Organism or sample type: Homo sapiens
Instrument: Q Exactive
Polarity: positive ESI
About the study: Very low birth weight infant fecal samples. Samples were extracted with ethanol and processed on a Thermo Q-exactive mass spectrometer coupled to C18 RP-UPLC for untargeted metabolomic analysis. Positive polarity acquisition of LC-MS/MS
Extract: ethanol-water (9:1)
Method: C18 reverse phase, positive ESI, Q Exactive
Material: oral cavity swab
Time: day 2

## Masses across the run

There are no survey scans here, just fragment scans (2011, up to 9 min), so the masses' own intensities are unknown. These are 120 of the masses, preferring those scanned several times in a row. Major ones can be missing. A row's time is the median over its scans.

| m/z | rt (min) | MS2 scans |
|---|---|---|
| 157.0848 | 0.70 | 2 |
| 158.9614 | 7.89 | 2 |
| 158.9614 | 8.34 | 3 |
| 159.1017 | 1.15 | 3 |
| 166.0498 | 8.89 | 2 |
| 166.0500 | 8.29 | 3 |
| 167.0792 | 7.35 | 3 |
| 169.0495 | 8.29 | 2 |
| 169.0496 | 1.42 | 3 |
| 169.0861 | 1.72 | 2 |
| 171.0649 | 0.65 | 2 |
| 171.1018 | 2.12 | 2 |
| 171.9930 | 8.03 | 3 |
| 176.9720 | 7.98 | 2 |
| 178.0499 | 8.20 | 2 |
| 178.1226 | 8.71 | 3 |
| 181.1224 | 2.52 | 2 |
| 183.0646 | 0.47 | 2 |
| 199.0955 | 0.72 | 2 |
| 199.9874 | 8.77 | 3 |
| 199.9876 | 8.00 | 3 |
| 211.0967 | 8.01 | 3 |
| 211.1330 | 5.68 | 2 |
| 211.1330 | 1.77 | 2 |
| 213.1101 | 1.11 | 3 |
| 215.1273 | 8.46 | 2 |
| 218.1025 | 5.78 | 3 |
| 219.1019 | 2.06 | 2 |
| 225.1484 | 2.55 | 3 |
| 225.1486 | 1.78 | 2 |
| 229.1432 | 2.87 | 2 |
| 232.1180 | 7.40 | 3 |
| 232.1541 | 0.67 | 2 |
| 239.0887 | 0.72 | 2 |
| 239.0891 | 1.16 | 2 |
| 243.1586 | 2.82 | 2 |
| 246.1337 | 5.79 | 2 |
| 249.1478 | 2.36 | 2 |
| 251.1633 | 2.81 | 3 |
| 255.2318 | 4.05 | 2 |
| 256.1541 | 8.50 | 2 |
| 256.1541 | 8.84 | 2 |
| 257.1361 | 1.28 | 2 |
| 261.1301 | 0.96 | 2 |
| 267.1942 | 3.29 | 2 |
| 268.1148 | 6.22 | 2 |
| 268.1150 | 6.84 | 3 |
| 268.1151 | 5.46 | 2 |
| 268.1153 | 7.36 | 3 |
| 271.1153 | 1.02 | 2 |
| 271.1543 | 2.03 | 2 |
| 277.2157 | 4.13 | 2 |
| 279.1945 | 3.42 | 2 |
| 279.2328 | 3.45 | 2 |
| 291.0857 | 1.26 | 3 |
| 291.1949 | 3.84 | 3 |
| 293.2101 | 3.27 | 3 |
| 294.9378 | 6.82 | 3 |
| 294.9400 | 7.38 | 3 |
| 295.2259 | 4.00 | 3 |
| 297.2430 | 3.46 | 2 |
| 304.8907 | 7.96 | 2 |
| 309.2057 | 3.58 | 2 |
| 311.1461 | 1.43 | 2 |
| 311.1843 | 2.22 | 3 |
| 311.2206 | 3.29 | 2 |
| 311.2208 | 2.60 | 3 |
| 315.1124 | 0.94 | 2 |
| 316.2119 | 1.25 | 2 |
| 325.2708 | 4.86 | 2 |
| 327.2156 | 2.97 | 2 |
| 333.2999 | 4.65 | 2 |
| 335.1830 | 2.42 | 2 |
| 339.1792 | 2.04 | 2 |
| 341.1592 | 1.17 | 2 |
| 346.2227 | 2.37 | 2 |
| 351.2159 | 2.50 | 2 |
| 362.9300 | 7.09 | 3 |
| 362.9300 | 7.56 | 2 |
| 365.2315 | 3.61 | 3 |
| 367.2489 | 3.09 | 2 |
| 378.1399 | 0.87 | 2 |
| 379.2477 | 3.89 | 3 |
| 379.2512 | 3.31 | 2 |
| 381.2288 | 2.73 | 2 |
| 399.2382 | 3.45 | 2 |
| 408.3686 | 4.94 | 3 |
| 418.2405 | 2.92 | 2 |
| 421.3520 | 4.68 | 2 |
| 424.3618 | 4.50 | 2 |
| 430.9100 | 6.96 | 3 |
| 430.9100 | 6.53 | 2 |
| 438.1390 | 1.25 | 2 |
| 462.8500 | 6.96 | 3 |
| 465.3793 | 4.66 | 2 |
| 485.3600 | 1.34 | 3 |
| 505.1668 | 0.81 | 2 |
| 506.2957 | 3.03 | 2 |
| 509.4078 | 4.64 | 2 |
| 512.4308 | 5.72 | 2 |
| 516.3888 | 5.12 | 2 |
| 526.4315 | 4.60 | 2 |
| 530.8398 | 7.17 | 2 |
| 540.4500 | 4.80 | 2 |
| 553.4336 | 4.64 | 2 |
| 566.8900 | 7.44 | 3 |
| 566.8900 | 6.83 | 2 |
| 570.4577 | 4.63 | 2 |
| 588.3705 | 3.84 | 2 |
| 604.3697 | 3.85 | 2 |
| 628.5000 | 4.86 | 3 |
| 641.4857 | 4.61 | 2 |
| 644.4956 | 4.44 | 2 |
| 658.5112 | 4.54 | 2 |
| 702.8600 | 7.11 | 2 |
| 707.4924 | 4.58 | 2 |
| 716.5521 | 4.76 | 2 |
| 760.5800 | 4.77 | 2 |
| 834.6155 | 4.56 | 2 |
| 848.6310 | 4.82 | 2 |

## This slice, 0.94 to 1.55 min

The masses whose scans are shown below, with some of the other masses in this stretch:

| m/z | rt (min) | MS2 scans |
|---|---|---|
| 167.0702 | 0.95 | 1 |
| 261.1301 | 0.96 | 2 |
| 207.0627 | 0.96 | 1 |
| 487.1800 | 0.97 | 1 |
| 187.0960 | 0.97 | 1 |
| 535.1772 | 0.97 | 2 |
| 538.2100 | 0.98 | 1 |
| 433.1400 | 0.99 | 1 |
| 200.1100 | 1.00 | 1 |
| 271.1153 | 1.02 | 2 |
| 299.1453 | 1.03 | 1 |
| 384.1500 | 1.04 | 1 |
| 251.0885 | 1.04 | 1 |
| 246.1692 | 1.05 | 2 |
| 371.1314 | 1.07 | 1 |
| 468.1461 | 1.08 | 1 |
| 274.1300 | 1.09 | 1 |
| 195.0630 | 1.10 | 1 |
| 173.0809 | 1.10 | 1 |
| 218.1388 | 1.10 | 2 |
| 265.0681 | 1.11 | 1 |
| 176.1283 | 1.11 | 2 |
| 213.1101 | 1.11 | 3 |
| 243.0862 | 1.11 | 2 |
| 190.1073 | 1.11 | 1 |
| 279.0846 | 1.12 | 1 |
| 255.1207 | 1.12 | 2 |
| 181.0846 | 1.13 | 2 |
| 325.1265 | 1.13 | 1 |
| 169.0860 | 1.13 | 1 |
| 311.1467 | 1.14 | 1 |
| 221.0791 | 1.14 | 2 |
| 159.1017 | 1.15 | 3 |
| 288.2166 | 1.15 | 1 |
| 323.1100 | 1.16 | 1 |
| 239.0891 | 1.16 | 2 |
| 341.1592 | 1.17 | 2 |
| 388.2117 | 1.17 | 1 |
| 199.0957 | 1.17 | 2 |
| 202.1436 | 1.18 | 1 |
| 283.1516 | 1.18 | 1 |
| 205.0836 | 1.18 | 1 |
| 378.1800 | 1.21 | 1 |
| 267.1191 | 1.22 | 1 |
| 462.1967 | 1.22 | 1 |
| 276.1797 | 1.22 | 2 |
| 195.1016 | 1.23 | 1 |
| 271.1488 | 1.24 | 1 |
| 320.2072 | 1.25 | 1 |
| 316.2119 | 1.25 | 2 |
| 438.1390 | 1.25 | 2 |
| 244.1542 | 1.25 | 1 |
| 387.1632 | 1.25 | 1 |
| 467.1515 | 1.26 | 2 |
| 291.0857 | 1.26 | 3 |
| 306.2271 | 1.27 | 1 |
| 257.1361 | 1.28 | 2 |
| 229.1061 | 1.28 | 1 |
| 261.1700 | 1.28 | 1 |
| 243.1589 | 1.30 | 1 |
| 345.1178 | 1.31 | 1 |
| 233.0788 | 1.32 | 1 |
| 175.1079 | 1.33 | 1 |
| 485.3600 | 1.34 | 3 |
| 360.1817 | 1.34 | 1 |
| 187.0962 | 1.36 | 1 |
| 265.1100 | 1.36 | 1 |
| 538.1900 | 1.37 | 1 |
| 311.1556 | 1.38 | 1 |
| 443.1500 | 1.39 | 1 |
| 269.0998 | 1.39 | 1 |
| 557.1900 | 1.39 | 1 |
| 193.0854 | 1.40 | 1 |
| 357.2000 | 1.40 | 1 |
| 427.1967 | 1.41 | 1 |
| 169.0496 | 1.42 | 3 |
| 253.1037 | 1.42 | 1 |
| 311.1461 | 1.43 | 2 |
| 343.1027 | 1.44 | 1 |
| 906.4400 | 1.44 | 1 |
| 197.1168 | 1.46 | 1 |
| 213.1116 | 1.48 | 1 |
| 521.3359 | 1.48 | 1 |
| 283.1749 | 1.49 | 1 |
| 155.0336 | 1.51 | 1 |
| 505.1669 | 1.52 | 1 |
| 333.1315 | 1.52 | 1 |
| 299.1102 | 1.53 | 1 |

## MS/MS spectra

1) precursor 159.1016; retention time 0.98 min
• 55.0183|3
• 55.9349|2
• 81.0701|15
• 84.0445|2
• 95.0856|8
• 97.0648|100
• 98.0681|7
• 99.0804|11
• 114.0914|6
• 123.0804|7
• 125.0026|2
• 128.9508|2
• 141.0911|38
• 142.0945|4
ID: Ion C8H15O3+, likely [M+H]+ of C8H14O3; structure open. (p = 0.96).
Fragment ions: 141.0911: C8H13O2+ | 99.0804: C6H11O+ | 97.0648: C6H9O+ | 95.0856: C7H11+ | 81.0701: C6H9+

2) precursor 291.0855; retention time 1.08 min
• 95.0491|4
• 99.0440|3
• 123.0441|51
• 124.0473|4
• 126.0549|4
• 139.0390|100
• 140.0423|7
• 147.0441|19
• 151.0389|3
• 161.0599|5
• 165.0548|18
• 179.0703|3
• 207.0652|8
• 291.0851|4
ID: Putatively epicatechin (C15H14O6, [M+H]+): Oc1cc(O)c2c(c1)OC(c1ccc(O)c(O)c1)C(O)C2 The spectrum does not separate it from 3`,4,4`,5,7-Pentahydroxyflavan (Oc1cc(O)c2c(c1)OC(c1ccc(O)c(O)c1)CC2O).
Fragment ions: 291.0851: precursor | 207.0652: C11H11O4+ | 179.0703: C10H11O3+ | 165.0548: C9H9O3+ | 161.0599: C10H9O2+ | 151.0389: C8H7O3+ | 147.0441: C9H7O2+ | 139.0390: C7H7O3+ | 123.0441: C7H7O2+ | 95.0491: C6H7O+

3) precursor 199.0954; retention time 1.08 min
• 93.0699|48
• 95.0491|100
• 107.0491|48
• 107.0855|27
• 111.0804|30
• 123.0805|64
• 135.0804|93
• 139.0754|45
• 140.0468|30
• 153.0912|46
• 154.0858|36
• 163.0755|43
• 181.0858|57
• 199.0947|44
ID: Ion C10H15O4+, likely [M+H]+ of C10H14O4; structure open. (p = 0.90).
Fragment ions: 199.0947: precursor | 181.0858: C10H13O3+ | 163.0755: C10H11O2+ | 153.0912: C9H13O2+ | 140.0468: C7H8O3+• | 139.0754: C8H11O2+ | 111.0804: C7H11O+ | 107.0855: C8H11+ | 107.0491: C7H7O+ | 95.0491: C6H7O+ | 93.0699: C7H9+

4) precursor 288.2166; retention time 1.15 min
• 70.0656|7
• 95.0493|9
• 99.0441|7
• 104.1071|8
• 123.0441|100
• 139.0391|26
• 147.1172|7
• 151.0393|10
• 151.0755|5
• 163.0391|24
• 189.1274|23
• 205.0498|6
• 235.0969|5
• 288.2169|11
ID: Best ion formula, uncertain: C15H30NO4+. This scan alone may not settle the call. (p = 0.72).
Fragment ions: 288.2169: precursor | 189.1274: C13H17O+ | 151.0755: C9H11O2+ | 147.1172: C11H15+ | 139.0391: C7H7O3+ | 123.0441: C7H7O2+ | 104.1071: C5H14NO+ | 99.0441: C5H7O2+ | 95.0493: C6H7O+ | 70.0656: C4H8N+

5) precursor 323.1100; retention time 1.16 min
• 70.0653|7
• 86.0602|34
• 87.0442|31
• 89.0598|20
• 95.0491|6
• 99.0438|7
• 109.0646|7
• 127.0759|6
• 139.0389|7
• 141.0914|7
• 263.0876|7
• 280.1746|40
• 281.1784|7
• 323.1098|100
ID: Mass differences fit C2H4O2 to 263.0876. Small ions: 89.0598 C4H9O2+, 87.0442 C4H7O2+, 86.0602 C4H8NO+, 70.0653 C4H8N+.

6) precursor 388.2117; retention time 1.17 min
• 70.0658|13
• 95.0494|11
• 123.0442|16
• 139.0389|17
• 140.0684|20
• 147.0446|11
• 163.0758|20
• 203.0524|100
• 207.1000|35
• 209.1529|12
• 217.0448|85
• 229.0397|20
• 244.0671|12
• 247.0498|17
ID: Best ion formula, uncertain: C22H30NO5+. This scan alone may not settle the call.

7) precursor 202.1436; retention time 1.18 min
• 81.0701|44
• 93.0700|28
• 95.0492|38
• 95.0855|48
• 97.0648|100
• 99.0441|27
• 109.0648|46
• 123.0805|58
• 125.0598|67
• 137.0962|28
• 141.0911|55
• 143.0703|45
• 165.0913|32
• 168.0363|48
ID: Ion C10H20NO3+, likely [M+NH4]+ of C10H16O3; structure open. (p = 0.80).
Fragment ions: 143.0703: C7H11O3+ | 141.0911: C8H13O2+ | 137.0962: C9H13O+ | 125.0598: C7H9O2+ | 109.0648: C7H9O+ | 99.0441: C5H7O2+ | 97.0648: C6H9O+ | 95.0855: C7H11+ | 95.0492: C6H7O+ | 93.0700: C7H9+ | 81.0701: C6H9+

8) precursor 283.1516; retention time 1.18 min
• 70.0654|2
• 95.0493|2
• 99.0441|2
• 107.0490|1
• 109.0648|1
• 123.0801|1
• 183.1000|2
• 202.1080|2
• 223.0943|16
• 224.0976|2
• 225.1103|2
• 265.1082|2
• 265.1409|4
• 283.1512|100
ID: Mass differences fit H2O to 265.1409. Small ions: 70.0654 C4H8N+.

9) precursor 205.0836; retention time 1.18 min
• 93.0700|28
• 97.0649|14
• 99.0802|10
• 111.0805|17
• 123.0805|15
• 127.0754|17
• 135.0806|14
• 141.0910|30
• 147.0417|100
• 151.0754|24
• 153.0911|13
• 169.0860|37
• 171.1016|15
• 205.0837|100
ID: Best ion formula, uncertain: C10H14NaO3+. (p = 0.65).
Candidates for C10H14O3 [M+Na]+, with the chance of each: 2,2,6-trimethyl-7,7a-dihydro-3aH-1,3-benzodioxol-4-one, CC1=CC(=O)C2OC(C)(C)OC2C1 0.05 | 2,2-dimethyl-4,4a,8,8a-tetrahydro-1,3-benzodioxin-5-one, CC1(C)OCC2C(=O)C=CCC2O1 0.04 | 2,2,3a-trimethyl-4,7a-dihydro-1,3-benzodioxol-5-one, CC1(C)OC2C=CC(=O)CC2(C)O1 0.03 | not listed 0.88
Fragment ions: 205.0837: precursor | 169.0860: C9H13O3+ | 153.0911: C9H13O2+ | 151.0754: C9H11O2+ | 147.0417: C7H8NaO2+ | 141.0910: C8H13O2+ | 127.0754: C7H11O2+ | 111.0805: C7H11O+ | 99.0802: C6H11O+ | 97.0649: C6H9O+ | 93.0700: C7H9+

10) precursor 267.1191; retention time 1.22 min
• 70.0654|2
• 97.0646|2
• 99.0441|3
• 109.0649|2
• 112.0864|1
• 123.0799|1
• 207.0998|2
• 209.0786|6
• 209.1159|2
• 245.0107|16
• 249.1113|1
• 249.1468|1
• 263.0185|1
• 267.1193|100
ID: Small ions: 70.0654 C4H8N+.

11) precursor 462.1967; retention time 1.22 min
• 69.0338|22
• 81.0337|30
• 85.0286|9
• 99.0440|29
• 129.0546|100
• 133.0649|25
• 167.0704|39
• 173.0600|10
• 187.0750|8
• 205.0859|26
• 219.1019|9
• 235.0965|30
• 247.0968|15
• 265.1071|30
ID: Ion C20H32NO11+, likely [M+NH4]+ of C20H28O11; structure open. (p = 0.81).
Fragment ions: 265.1071: C14H17O5+ | 247.0968: C14H15O4+ | 235.0965: C13H15O4+ | 219.1019: C13H15O3+ | 205.0859: C12H13O3+ | 187.0750: C12H11O2+ | 173.0600: C11H9O2+ | 167.0704: C9H11O3+ | 133.0649: C9H9O+ | 129.0546: C6H9O3+ | 99.0440: C5H7O2+ | 85.0286: C4H5O2+ | 81.0337: C5H5O+ | 69.0338: C4H5O+

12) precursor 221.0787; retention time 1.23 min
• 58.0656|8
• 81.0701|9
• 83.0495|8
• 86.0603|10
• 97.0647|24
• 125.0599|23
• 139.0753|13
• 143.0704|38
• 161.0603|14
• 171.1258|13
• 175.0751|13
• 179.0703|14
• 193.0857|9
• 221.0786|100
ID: Appears at about the same time as scan 3, and the two masses fit one molecule, C10H14O4, as [M+H]+ there and [M+Na]+ here. The ion is then C10H14NaO4+.
Candidates for C10H14O4 [M+Na]+, with the chance of each: 3,4-diacetylhexane-2,5-dione, CC(=O)C(C(C)=O)C(C(C)=O)C(C)=O 0.10 | not listed 0.90
Fragment ions: 221.0786: precursor | 179.0703: C10H11O3+ | 161.0603: C10H9O2+ | 143.0704: C7H11O3+ | 139.0753: C8H11O2+ | 125.0599: C7H9O2+ | 97.0647: C6H9O+ | 83.0495: C5H7O+ | 81.0701: C6H9+

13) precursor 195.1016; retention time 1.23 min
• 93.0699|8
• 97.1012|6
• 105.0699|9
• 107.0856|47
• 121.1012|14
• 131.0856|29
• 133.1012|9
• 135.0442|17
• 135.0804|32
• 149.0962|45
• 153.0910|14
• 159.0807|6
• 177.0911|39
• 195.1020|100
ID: Ion C11H15O3+, likely [M+H]+ of C11H14O3; structure open. (p = 0.87).
Candidates for C11H14O3 [M+H]+, with the chance of each: Galiellalactone, CC1C=C2C(=O)OC3CCC(C1)C23O 0.18 | Dehydrololiolide, (R)-, CC1(C)CC(=O)CC2(C)OC(=O)C=C12 0.06 | 4a,5-dimethyl-4,5,6,7-tetrahydroisochromene-1,3-dione, CC1CCC=C2C(=O)OC(=O)CC21C 0.04 | 8-methyl-2-oxatricyclo[6.3.0.01,5]undecane-3,9-dione, CC12CCC3CC(=O)OC31CCC2=O 0.03 | not listed 0.69
Fragment ions: 195.1020: precursor | 177.0911: C11H13O2+ | 159.0807: C11H11O+ | 153.0910: C9H13O2+ | 149.0962: C10H13O+ | 135.0442: C8H7O2+ | 133.1012: C10H13+ | 131.0856: C10H11+ | 107.0856: C8H11+ | 105.0699: C8H9+ | 97.1012: C7H13+ | 93.0699: C7H9+

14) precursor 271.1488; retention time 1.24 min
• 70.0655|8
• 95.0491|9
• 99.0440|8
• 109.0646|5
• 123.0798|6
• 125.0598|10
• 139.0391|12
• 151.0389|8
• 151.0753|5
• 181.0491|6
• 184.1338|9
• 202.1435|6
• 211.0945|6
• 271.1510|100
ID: Small ions: 70.0655 C4H8N+.

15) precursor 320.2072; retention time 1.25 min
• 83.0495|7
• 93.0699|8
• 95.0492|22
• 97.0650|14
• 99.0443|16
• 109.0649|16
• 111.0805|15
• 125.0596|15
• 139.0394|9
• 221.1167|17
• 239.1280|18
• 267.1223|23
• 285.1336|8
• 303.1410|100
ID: Best ion formula, uncertain: C15H30NO6+. Another ion of the same compound would help confirm this. (p = 0.72).
Fragment ions: 239.1280: C13H19O4+ | 221.1167: C13H17O3+ | 139.0394: C7H7O3+ | 125.0596: C7H9O2+ | 111.0805: C7H11O+ | 109.0649: C7H9O+ | 99.0443: C5H7O2+ | 97.0650: C6H9O+ | 95.0492: C6H7O+ | 93.0699: C7H9+ | 83.0495: C5H7O+

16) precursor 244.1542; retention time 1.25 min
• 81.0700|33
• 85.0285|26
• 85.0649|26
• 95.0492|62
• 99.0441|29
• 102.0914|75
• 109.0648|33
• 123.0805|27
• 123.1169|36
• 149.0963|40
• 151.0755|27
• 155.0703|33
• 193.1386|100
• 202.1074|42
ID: Composition C12H22NO4+; not identified further. (p = 0.99).
Fragment ions: 202.1074: C9H16NO4+ | 155.0703: C8H11O3+ | 151.0755: C9H11O2+ | 149.0963: C10H13O+ | 123.1169: C9H15+ | 109.0648: C7H9O+ | 99.0441: C5H7O2+ | 95.0492: C6H7O+ | 85.0649: C5H9O+ | 85.0285: C4H5O2+ | 81.0700: C6H9+

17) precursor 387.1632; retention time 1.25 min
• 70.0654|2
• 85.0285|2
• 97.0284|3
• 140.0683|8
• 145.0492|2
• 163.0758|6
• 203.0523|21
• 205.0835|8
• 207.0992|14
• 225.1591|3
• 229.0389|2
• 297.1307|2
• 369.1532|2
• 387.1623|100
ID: Formula candidates: C12H28N4O8P+, score 0.12. Mass differences fit C6H12O6 to 207.0992. Small ions: 85.0285 C4H5O2+, 70.0654 C4H8N+.

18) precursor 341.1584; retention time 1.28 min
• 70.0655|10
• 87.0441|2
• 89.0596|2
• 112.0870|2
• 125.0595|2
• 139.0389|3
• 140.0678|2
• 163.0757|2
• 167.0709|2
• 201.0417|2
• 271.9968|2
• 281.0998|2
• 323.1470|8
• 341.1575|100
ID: Mass differences fit H2O to 323.1470. Small ions: 89.0596 C4H9O2+, 87.0441 C4H7O2+, 70.0655 C4H8N+.

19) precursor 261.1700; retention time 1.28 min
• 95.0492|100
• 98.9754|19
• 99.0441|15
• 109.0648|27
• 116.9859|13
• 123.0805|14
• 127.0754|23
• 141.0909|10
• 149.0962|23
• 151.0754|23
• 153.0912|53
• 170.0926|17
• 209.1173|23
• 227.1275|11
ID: Best ion formula, uncertain: C13H25O5+. (p = 0.61).
Fragment ions: 227.1275: C12H19O4+ | 209.1173: C12H17O3+ | 149.0962: C10H13O+ | 141.0909: C8H13O2+ | 127.0754: C7H11O2+ | 109.0648: C7H9O+ | 99.0441: C5H7O2+ | 95.0492: C6H7O+

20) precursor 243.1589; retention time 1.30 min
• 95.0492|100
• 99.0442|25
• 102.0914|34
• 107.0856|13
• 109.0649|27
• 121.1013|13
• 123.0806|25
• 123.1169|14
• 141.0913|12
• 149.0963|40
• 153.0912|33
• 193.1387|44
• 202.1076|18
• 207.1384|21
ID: Ion C13H23O4+, likely [M+H]+ of C13H22O4; structure open. (p = 0.87).
Fragment ions: 207.1384: C13H19O2+ | 153.0912: C9H13O2+ | 149.0963: C10H13O+ | 141.0913: C8H13O2+ | 123.1169: C9H15+ | 109.0649: C7H9O+ | 107.0856: C8H11+ | 99.0442: C5H7O2+ | 95.0492: C6H7O+

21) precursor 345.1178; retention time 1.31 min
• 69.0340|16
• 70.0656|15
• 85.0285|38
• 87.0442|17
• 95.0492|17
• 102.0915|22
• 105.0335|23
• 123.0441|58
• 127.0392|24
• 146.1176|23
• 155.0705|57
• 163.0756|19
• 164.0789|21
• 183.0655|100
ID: Mass differences fit C6H10O5 to 183.0655. Small ions: 87.0442 C4H7O2+, 85.0285 C4H5O2+, 70.0656 C4H8N+.

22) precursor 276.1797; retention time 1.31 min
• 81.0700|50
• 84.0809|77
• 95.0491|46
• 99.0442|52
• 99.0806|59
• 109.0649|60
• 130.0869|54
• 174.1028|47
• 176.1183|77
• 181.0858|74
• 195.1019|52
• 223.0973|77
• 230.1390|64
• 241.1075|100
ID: Best ion formula, uncertain: C13H26NO5+. Another ion of the same compound would help confirm this. (p = 0.78).
Fragment ions: 230.1390: C11H20NO4+ | 195.1019: C11H15O3+ | 181.0858: C10H13O3+ | 176.1183: C12H16O+• | 174.1028: C12H14O+• | 130.0869: C6H12NO2+ | 109.0649: C7H9O+ | 99.0806: C6H11O+ | 99.0442: C5H7O2+ | 95.0491: C6H7O+ | 84.0809: C5H10N+ | 81.0700: C6H9+

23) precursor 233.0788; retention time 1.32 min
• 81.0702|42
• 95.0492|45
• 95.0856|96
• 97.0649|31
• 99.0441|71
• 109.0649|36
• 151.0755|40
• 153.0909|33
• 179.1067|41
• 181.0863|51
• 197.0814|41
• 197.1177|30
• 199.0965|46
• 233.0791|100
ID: Best ion formula, uncertain: C11H14NaO4+. This scan alone may not settle the call. (p = 0.87).
Fragment ions: 233.0791: precursor | 197.0814: C10H13O4+ | 181.0863: C10H13O3+ | 153.0909: C9H13O2+ | 151.0755: C9H11O2+ | 109.0649: C7H9O+ | 99.0441: C5H7O2+ | 97.0649: C6H9O+ | 95.0856: C7H11+ | 95.0492: C6H7O+ | 81.0702: C6H9+

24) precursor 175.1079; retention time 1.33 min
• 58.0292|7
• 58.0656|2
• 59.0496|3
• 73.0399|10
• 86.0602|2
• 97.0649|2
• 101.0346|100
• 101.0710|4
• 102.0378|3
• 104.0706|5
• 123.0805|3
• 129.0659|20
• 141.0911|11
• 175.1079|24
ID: Ion C7H15N2O3+, likely [M+H]+ of C7H14N2O3; structure open. (p = 0.86).
Candidates for C7H14N2O3 [M+H]+, with the chance of each: 4,5-diethoxyimidazolidin-2-one, CCOC1NC(=O)NC1OCC 0.34 | not listed 0.66
Fragment ions: 175.1079: precursor | 129.0659: C5H9N2O2+ | 104.0706: C4H10NO2+ | 101.0710: C4H9N2O+ | 101.0346: C3H5N2O2+ | 73.0399: C2H5N2O+ | 58.0292: C2H4NO+

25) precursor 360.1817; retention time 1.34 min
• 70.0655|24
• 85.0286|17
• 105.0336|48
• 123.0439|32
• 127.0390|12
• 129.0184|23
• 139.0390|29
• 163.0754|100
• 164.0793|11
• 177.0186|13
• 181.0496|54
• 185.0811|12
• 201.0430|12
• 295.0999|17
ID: Best ion formula, uncertain: C20H26NO5+. This scan alone may not settle the call. (p = 0.89).
Fragment ions: 201.0430: C11H7NO3+• | 185.0811: C9H13O4+ | 181.0496: C9H9O4+ | 177.0186: C9H5O4+ | 163.0754: C10H11O2+ | 139.0390: C7H7O3+ | 129.0184: C5H5O4+ | 127.0390: C6H7O3+ | 123.0439: C7H7O2+ | 105.0336: C7H5O+ | 85.0286: C4H5O2+

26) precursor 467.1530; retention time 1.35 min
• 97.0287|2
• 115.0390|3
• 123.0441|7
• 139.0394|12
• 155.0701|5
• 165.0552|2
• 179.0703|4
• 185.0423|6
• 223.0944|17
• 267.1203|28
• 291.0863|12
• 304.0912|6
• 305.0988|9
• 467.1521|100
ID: Appears at about the same time as scan 11, and together they fit one molecule, C20H28O11, as [M+NH4]+ there and [M+Na]+ here. That would make the ion C20H28NaO11+.
Candidates for C20H28O11 [M+Na]+, with the chance of each: C=CC1C(OC2OC(CO)C(O)C(O)C2O)OC=C(C(=O)OC)C1C=CCC(=O)OC 0.13 | not listed 0.87
Fragment ions: 467.1521: precursor | 305.0988: C14H18NaO6+ | 304.0912: C14H17NaO6+• | 267.1203: C12H20NaO5+ | 223.0944: C10H16NaO4+ | 185.0423: C6H10NaO5+ | 179.0703: C10H11O3+ | 165.0552: C9H9O3+ | 155.0701: C8H11O3+ | 139.0394: C7H7O3+ | 123.0441: C7H7O2+ | 115.0390: C5H7O3+ | 97.0287: C5H5O2+

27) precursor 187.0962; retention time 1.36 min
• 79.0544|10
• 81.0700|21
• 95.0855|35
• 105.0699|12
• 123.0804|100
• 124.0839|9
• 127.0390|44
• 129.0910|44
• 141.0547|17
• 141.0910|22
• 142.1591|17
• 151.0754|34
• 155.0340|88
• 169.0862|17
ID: Ion C9H15O4+, likely [M+H]+ of C9H14O4; structure open. (p = 0.86).
Fragment ions: 169.0862: C9H13O3+ | 151.0754: C9H11O2+ | 141.0910: C8H13O2+ | 141.0547: C7H9O3+ | 129.0910: C7H13O2+ | 127.0390: C6H7O3+ | 105.0699: C8H9+ | 95.0855: C7H11+ | 81.0700: C6H9+ | 79.0544: C6H7+

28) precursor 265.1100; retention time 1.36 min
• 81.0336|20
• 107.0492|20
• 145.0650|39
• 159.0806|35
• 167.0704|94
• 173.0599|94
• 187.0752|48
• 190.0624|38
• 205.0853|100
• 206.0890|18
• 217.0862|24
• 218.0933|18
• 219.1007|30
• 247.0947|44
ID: Probably not a sample metabolite as such: calcium adduct ion, CaC11H19N3O2+. (p = 0.55)

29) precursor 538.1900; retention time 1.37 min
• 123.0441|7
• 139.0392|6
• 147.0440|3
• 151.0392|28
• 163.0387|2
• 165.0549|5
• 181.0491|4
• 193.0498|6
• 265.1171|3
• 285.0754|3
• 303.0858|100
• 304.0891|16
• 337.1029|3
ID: Formula candidates: C25H32NO12+, score 0.29.

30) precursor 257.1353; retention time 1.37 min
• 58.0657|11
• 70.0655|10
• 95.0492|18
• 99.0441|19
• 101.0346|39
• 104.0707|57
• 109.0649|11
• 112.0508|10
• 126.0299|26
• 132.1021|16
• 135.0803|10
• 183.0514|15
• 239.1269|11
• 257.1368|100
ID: Best ion formula, uncertain: C9H17N6O3+. (p = 0.58).
Candidates for C9H16N6O3 [M+H]+, with the chance of each: Decarbamoylsaxitoxin, NC1=NC23C(N1)C(CO)N=C(N)N2CCC3(O)O 0.38 | Nc1nc(N)nc(NC2CC(CO)C(O)C2O)n1 0.03 | not listed 0.59
Fragment ions: 257.1368: precursor | 239.1269: C9H15N6O2+ | 183.0514: C6H7N4O3+ | 132.1021: C6H14NO2+ | 126.0299: C4H4N3O2+ | 112.0508: C4H6N3O+ | 104.0707: C4H10NO2+ | 101.0346: C3H5N2O2+ | 99.0441: C5H7O2+ | 70.0655: C4H8N+ | 58.0657: C3H8N+

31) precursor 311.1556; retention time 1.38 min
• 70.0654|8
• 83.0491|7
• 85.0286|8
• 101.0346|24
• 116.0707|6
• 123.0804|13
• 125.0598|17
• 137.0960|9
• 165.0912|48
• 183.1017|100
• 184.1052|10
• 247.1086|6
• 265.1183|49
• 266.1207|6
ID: Small ions: 116.0707 C5H10NO2+, 85.0286 C4H5O2+, 70.0654 C4H8N+.

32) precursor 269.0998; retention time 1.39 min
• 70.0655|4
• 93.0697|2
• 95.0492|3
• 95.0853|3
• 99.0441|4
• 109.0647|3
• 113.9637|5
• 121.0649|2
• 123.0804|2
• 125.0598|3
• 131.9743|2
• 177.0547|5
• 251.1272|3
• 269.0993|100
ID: Small ions: 95.0853 C7H11+, 93.0697 C7H9+, 70.0655 C4H8N+.

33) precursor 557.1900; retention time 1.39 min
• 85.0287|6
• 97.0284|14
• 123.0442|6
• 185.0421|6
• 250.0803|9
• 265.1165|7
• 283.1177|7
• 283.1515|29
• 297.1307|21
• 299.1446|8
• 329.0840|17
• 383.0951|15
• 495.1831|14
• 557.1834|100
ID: Small ions: 85.0287 C4H5O2+.

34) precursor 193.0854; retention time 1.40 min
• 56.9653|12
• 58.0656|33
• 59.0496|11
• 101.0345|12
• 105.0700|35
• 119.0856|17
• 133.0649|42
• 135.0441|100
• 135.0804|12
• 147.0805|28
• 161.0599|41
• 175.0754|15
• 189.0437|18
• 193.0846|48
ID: Ion C11H13O3+, likely [M+H-H2O]+ of C11H14O4; structure open. This scan alone may not settle the call. (p = 0.81).
Fragment ions: 193.0846: precursor | 175.0754: C11H11O2+ | 161.0599: C10H9O2+ | 147.0805: C10H11O+ | 135.0441: C8H7O2+ | 133.0649: C9H9O+ | 119.0856: C9H11+ | 105.0700: C8H9+ | 59.0496: C3H7O+

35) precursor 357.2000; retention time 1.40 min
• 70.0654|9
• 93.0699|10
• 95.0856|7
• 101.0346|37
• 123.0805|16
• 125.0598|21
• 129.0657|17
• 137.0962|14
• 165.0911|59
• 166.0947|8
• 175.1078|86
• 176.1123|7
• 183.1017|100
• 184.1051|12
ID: Small ions: 95.0856 C7H11+, 93.0699 C7H9+, 70.0654 C4H8N+.

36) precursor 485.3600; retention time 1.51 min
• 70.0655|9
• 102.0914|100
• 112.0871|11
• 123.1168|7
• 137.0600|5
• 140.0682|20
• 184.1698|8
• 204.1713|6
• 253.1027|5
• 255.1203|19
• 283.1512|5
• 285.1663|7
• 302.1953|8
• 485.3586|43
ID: Tentatively CC1(C)CC(OC(=O)CCC(=O)OC2CC(C)(C)N(CCO)C(C)(C)C2)CC(C)(C)N1CCO (C26H48N2O6, [M+H]+). (p = 0.67).
Candidates for C26H48N2O6 [M+H]+, with the chance of each: CC1(C)CC(OC(=O)CCC(=O)OC2CC(C)(C)N(CCO)C(C)(C)C2)CC(C)(C)N1CCO 0.67 | CCON1C(C)(C)CC(OC(=O)CCC(=O)OC2CC(C)(C)N(OCC)C(C)(C)C2)CC1(C)C 0.04 | not listed 0.29
Fragment ions: 485.3586: precursor | 302.1953: C15H28NO5+ | 184.1698: C11H22NO+ | 137.0600: C8H9O2+ | 123.1168: C9H15+ | 102.0914: C5H12NO+ | 70.0655: C4H8N+

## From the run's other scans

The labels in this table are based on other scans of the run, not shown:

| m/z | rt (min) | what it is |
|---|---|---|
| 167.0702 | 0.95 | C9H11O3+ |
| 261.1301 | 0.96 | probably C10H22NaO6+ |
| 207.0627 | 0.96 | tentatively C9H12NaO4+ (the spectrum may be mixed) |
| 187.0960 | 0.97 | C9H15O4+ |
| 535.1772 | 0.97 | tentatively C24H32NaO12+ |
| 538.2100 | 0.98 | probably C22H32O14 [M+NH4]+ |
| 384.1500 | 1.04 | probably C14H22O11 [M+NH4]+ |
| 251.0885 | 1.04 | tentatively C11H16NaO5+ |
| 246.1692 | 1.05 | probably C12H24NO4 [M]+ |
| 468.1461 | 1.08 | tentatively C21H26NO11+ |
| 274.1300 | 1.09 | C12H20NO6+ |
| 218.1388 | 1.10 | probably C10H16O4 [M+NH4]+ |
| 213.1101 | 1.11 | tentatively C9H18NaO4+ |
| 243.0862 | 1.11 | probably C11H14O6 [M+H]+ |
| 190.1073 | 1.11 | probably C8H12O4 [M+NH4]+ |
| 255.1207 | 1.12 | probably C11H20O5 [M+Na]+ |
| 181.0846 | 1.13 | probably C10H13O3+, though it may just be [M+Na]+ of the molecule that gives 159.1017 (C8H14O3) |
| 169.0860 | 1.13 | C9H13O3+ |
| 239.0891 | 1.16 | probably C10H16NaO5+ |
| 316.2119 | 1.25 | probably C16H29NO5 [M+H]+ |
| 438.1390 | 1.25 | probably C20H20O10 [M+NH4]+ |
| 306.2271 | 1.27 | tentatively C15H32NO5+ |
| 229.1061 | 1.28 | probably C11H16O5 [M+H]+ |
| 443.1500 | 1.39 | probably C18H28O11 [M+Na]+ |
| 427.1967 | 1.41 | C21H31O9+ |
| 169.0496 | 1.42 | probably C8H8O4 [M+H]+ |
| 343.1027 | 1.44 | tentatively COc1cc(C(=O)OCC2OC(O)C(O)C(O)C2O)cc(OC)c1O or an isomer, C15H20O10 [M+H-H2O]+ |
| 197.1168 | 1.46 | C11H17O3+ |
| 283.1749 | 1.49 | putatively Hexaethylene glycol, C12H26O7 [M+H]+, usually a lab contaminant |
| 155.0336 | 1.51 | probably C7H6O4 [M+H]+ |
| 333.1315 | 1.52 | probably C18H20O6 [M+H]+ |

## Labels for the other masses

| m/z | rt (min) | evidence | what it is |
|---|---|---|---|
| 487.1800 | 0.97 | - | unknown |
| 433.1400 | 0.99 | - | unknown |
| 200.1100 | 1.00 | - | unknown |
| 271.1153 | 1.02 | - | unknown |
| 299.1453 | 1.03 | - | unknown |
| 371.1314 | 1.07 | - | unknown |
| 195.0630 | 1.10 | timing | probably [M+Na]+ of the molecule that gives 190.1073 (C8H12O4) |
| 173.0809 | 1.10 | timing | probably [M+H]+ of the molecule that gives 190.1073 (C8H12O4) |
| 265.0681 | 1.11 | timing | probably [M+Na]+ of the molecule that gives 243.0862 (C11H14O6) |
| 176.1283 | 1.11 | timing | probably [M+NH4]+ of the molecule that gives 159.1017 (C8H14O3) |
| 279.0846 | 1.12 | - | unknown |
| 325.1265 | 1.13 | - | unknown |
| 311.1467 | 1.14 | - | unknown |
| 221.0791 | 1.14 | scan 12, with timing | probably [M+Na]+ of the molecule that gives 199.0957 (C10H14O4) |
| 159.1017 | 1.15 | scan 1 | probably C8H14O3 [M+H]+ |
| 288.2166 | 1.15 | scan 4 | tentatively C15H30NO4+ |
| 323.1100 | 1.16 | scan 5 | unknown |
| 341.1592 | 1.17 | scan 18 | unknown |
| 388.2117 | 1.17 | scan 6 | tentatively C22H30NO5+ |
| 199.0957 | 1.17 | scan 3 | probably C10H14O4 [M+H]+ |
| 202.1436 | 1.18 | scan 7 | probably C10H16O3 [M+NH4]+ |
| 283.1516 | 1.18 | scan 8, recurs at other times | unknown (perhaps background, or a peak's tail) |
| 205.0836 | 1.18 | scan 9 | tentatively C10H14NaO3+ |
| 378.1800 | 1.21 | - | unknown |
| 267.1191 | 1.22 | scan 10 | unknown |
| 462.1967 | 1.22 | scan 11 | probably C20H28O11 [M+NH4]+ |
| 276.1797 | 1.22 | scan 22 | tentatively C13H26NO5+ |
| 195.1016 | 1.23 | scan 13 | probably C11H14O3 [M+H]+ |
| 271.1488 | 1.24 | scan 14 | unknown |
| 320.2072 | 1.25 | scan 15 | tentatively C15H30NO6+ |
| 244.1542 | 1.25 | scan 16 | C12H22NO4+ |
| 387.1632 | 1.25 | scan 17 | unknown |
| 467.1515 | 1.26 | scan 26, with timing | probably [M+Na]+ of the molecule that gives 462.1967 (C20H28O11) |
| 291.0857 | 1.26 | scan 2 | putatively epicatechin or an isomer, C15H14O6 [M+H]+ |
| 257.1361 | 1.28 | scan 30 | tentatively C9H17N6O3+ |
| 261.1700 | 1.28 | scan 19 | tentatively C13H25O5+ |
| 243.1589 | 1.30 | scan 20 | probably C13H22O4 [M+H]+ |
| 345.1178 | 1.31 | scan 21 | unknown |
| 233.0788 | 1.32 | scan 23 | tentatively C11H14NaO4+ |
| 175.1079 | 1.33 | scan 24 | probably C7H14N2O3 [M+H]+ |
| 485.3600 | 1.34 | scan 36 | tentatively CC1(C)CC(OC(=O)CCC(=O)OC2CC(C)(C)N(CCO)C(C)(C)C2)CC(C)(C)N1CCO, C26H48N2O6 [M+H]+, usually a lab contaminant |
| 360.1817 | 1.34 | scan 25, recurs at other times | tentatively C20H26NO5+ (perhaps background, or a peak's tail) |
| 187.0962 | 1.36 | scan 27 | probably C9H14O4 [M+H]+ |
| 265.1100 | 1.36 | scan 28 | probably a calcium adduct ion |
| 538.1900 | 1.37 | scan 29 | unknown |
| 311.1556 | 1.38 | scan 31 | unknown |
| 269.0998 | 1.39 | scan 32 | unknown |
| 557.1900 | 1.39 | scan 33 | unknown |
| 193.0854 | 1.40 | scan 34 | probably C11H14O4 [M+H-H2O]+ |
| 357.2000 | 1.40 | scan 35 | unknown |
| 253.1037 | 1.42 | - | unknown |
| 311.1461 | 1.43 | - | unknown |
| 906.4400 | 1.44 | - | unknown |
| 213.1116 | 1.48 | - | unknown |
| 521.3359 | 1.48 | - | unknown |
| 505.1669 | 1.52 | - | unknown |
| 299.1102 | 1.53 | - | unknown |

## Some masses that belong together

- At 1.11 min, 2 masses probably come from one molecule, C11H14O6: 243.0862 [M+H]+ and 265.0681 [M+Na]+.
- At 1.11 min, 3 masses probably come from one molecule, C8H12O4: 190.1073 [M+NH4]+, 173.0809 [M+H]+ and 195.0630 [M+Na]+.
- At 1.15 min, 2 masses probably come from one molecule, C8H14O3: 159.1017 [M+H]+ and 176.1283 [M+NH4]+.
- At 1.17 min, 2 masses probably come from one molecule, C10H14O4: 199.0957 [M+H]+ and 221.0791 [M+Na]+.
- At 1.22 min, 2 masses probably come from one molecule, C20H28O11: 462.1967 [M+NH4]+ and 467.1515 [M+Na]+.